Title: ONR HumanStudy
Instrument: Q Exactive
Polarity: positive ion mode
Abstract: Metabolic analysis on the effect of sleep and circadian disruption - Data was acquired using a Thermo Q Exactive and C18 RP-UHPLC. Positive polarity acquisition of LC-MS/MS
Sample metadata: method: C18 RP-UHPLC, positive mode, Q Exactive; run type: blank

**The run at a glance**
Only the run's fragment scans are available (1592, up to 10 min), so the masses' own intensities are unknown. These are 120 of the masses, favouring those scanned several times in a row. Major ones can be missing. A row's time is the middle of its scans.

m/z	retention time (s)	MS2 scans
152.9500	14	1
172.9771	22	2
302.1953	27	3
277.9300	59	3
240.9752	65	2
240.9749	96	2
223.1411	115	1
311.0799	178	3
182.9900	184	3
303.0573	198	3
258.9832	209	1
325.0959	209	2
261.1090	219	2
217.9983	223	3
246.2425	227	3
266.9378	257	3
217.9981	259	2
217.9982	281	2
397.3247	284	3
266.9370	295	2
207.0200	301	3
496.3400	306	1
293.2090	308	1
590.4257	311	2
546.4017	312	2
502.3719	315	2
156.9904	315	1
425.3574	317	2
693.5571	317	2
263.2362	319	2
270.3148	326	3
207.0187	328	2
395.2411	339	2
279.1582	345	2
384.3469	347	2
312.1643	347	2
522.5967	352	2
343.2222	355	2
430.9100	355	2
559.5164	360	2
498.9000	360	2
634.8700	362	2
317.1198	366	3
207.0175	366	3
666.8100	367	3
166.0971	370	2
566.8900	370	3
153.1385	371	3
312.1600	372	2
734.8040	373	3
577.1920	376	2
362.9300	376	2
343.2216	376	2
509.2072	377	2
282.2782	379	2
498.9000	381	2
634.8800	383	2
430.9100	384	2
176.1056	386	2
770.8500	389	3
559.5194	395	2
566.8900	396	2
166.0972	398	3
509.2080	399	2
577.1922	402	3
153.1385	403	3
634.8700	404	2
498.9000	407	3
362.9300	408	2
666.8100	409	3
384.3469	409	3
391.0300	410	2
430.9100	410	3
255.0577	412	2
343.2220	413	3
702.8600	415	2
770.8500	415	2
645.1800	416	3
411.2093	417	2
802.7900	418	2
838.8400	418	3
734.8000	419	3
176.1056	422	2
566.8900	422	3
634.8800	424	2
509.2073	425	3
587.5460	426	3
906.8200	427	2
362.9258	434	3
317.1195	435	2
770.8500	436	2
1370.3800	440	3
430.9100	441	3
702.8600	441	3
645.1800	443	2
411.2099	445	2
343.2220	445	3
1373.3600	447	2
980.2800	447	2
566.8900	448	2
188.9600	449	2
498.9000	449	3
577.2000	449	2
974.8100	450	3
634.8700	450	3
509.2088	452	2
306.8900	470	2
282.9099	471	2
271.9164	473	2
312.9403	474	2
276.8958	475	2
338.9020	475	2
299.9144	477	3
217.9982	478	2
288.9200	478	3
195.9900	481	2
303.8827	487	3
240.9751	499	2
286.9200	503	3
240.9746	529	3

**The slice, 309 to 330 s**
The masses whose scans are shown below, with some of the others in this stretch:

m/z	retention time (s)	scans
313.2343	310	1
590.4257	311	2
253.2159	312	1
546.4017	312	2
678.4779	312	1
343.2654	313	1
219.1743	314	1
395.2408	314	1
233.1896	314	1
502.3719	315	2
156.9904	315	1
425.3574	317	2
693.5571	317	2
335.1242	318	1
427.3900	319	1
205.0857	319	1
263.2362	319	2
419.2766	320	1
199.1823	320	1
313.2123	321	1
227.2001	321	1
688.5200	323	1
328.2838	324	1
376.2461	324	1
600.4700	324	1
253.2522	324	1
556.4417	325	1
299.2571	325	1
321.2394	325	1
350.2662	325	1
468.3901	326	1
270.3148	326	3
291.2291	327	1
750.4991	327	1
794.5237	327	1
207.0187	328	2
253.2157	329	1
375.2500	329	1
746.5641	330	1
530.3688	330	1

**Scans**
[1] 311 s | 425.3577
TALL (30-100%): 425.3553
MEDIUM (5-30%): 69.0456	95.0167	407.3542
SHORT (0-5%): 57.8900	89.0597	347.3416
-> No confident match or formula.

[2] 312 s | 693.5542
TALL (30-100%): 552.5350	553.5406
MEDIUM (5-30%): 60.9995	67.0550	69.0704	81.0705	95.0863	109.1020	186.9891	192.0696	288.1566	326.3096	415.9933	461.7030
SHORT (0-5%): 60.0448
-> C37H78N2O7P+; most likely C37H77N2O7P as [M+H]+. No structure assigned. Estimated probability 0.88. Likely class: Organic phosphoric acids and derivatives.
Peak assignments:
60.0448 = C2H6NO+
67.0550 = C5H7+
69.0704 = C5H9+
81.0705 = C6H9+
95.0863 = C7H11+
109.1020 = C8H13+
288.1566 = C10H27NO6P+
552.5350 = C35H70NO3+ loss of C2H8NO4P

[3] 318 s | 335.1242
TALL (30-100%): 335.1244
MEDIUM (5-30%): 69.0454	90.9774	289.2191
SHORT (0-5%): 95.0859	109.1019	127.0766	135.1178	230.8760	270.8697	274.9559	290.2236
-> Ion formula C19H20NaO4+; adduct and structure open. This ion alone may not settle the call.

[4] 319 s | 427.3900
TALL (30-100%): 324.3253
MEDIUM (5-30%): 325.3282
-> [M+H]+ of C25H50N2O3; a weak lead is carboxymethyl-dimethyl-[3-(octadecanoylamino)propyl]azanium, CCCCCCCCCCCCCCCCCC(=O)NCCC[N+](C)(C)CC(=O)[O-] or something close to it. Estimated probability 0.53.
Peak assignments:
324.3253 = C21H42NO+ loss of C4H9NO2

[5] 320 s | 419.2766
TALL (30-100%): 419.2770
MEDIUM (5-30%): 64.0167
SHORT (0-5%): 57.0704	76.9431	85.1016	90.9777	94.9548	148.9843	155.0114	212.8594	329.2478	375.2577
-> Ion formula probably C23H40NaO5+. This ion alone may not settle the call. Estimated probability 0.74.
Peak assignments:
57.0704 = C4H9+
85.1016 = C6H13+
90.9777 = C3NaO2+
329.2478 = C22H33O2+
419.2770 = C23H40NaO5+ (precursor)

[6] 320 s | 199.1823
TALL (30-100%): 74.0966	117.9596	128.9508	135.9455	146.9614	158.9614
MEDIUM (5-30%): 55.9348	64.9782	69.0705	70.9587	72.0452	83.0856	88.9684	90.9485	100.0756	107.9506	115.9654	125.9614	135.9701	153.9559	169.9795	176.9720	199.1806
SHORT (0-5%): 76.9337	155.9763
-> Not annotated.

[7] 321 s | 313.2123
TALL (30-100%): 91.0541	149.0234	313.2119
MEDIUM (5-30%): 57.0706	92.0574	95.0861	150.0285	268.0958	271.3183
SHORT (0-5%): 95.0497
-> No annotation.

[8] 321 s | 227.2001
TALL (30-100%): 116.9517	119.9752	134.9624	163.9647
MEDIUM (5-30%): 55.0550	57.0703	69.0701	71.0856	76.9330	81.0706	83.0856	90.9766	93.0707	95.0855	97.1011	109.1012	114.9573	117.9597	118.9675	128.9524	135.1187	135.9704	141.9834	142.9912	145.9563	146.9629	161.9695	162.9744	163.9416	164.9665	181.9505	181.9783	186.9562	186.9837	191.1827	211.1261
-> C14H27O2+; most likely C14H26O2 as [M+H]+. No structure assigned. Much of the strong signal is not assigned to this ion.

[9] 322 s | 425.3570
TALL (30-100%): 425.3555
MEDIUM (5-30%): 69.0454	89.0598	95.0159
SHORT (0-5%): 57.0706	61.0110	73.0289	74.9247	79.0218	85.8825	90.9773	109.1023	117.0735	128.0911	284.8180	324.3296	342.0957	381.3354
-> Not annotated.

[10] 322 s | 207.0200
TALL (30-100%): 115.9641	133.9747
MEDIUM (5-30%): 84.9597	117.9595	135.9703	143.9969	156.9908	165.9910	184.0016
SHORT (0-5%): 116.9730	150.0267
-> Likely inorganic or metal-containing ion. Estimated probability 0.80.

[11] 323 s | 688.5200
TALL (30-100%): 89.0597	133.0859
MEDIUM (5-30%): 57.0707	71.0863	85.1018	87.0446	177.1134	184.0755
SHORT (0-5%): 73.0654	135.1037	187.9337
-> [M+NH4]+ of C34H70O12; a weak lead is CCCCCCCCCCCCOCCOCCOCCOCCOCCOCCOCCOCCOCCOCCOCCO or something close to it. Estimated probability 0.56.
Peak assignments:
57.0707 = C4H9+
71.0863 = C5H11+
73.0654 = C4H9O+
85.1018 = C6H13+
87.0446 = C4H7O2+
89.0597 = C4H9O2+
133.0859 = C6H13O3+
177.1134 = C8H17O4+
184.0755 = C12H10NO+

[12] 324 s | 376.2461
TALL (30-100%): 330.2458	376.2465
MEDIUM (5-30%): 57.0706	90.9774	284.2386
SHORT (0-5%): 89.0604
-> No annotation.

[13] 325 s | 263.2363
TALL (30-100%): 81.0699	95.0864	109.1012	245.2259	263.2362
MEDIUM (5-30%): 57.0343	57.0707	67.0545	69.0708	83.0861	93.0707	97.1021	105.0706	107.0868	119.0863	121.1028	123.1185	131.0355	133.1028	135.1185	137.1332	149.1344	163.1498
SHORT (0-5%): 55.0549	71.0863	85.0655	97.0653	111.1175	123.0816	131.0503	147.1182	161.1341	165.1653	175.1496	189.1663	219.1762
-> Ion formula C18H31O+; adduct and structure open. Estimated probability 1.00.
Peak assignments:
55.0549 = C4H7+
57.0343 = C3H5O+
57.0707 = C4H9+
67.0545 = C5H7+ loss of C13H24O
69.0708 = C5H9+ loss of C13H22O
71.0863 = C5H11+ loss of C13H20O
81.0699 = C6H9+ loss of C12H22O
83.0861 = C6H11+ loss of C12H20O
85.0655 = C5H9O+ loss of C13H22
93.0707 = C7H9+ loss of C11H22O
95.0864 = C7H11+ loss of C11H20O
97.0653 = C6H9O+ loss of C12H22
97.1021 = C7H13+ loss of C11H18O
105.0706 = C8H9+ loss of C10H22O
107.0868 = C8H11+ loss of C10H20O
109.1012 = C8H13+ loss of C10H18O
111.1175 = C8H15+ loss of C10H16O
119.0863 = C9H11+ loss of C9H20O
123.0816 = C8H11O+ loss of C10H20
137.1332 = C10H17+ loss of C8H14O
175.1496 = C13H19+ loss of C5H12O
245.2259 = C18H29+ loss of H2O
263.2362 = C18H31O+ (precursor)

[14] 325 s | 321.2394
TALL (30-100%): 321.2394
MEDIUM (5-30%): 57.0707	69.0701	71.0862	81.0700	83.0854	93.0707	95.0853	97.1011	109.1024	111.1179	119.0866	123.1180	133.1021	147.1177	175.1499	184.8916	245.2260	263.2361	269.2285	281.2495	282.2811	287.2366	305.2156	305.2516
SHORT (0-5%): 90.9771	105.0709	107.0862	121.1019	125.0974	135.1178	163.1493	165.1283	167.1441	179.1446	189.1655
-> C18H34NaO3+; most likely C18H34O3 as [M+Na]+. No structure assigned. This ion alone may not settle the call. Estimated probability 0.78.
Peak assignments:
57.0707 = C4H9+
69.0701 = C5H9+
71.0862 = C5H11+
81.0700 = C6H9+
83.0854 = C6H11+
93.0707 = C7H9+
95.0853 = C7H11+
97.1011 = C7H13+
105.0709 = C8H9+
107.0862 = C8H11+
109.1024 = C8H13+
111.1179 = C8H15+
119.0866 = C9H11+
121.1019 = C9H13+
123.1180 = C9H15+ loss of C9H19NaO3
125.0974 = C8H13O+ loss of C10H21NaO2
133.1021 = C10H13+
135.1178 = C10H15+
147.1177 = C11H15+
163.1493 = C12H19+
165.1283 = C11H17O+
167.1441 = C11H19O+ loss of C7H15NaO2
245.2260 = C18H29+
281.2495 = C18H33O2+ loss of HNaO
321.2394 = C18H34NaO3+ (precursor)

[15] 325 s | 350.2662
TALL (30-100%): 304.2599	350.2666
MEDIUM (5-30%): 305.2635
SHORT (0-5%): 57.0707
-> C19H37NNaO3+; most likely C19H37NO3 as [M+Na]+. No structure assigned. This ion alone may not settle the call. Estimated probability 0.76.
Peak assignments:
57.0707 = C4H9+
304.2599 = C18H35NNaO+ loss of CH2O2
350.2666 = C19H37NNaO3+ (precursor)

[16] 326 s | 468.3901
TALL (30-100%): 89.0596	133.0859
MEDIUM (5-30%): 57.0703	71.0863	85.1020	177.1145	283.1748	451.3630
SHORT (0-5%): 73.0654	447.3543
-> [M+NH4]+ of C24H50O7; a weak lead is Hexaethylene glycol monododecyl ether, CCCCCCCCCCCCOCCOCCOCCOCCOCCOCCO or something close to it. Estimated probability 0.56.
Peak assignments:
57.0703 = C4H9+
71.0863 = C5H11+
73.0654 = C4H9O+
85.1020 = C6H13+
283.1748 = C12H27O7+ loss of C12H27N
451.3630 = C24H51O7+ loss of NH3

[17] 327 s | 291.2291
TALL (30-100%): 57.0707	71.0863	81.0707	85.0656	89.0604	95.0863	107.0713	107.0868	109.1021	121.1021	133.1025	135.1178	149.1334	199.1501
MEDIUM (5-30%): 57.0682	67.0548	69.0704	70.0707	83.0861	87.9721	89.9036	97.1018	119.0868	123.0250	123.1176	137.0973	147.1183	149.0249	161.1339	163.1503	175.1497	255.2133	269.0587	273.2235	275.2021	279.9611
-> No annotation.

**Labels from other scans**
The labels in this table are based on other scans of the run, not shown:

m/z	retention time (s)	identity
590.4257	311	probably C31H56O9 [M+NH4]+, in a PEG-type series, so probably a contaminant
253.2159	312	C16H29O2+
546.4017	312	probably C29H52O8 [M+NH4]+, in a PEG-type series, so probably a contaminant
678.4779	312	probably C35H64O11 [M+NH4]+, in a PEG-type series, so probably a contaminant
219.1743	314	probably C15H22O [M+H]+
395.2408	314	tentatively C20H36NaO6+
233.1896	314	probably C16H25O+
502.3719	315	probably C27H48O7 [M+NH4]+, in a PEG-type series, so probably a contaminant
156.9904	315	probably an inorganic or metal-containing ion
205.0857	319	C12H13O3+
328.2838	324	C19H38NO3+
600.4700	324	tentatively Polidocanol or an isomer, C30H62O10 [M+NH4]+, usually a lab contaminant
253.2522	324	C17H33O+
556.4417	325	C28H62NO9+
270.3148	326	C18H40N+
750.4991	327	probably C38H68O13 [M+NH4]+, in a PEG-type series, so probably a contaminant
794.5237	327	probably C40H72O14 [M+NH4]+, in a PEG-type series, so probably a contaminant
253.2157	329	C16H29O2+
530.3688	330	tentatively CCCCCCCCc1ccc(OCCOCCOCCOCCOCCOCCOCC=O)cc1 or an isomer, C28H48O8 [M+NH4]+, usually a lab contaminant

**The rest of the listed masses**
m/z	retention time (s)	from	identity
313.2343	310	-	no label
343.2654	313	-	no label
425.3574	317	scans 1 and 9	no label
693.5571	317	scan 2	probably C37H77N2O7P [M+H]+
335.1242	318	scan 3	probably C19H20NaO4+
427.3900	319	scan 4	tentatively carboxymethyl-dimethyl-[3-(octadecanoylamino)propyl]azanium or an isomer, C25H50N2O3 [M+H]+, usually a lab contaminant
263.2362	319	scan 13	C18H31O+
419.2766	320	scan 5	tentatively C23H40NaO5+
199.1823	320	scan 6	no label
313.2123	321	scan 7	no label
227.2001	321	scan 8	probably C14H26O2 [M+H]+ (the spectrum may be mixed)
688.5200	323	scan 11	tentatively CCCCCCCCCCCCOCCOCCOCCOCCOCCOCCOCCOCCOCCOCCOCCO or an isomer, C34H70O12 [M+NH4]+, usually a lab contaminant
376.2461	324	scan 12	no label
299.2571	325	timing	probably [M+H]+ of the molecule that gives 321.2394 (C18H34O3)
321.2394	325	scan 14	probably C18H34O3 [M+Na]+
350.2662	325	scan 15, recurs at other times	probably C19H37NO3 [M+Na]+ (perhaps background, or a peak's tail)
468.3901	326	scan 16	tentatively Hexaethylene glycol monododecyl ether or an isomer, C24H50O7 [M+NH4]+, usually a lab contaminant
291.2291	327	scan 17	no label
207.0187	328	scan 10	probably an inorganic or metal-containing ion
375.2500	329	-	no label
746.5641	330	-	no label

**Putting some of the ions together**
- At 325 s, 2 masses probably come from one molecule, C18H34O3: 321.2394 [M+Na]+ and 299.2571 [M+H]+.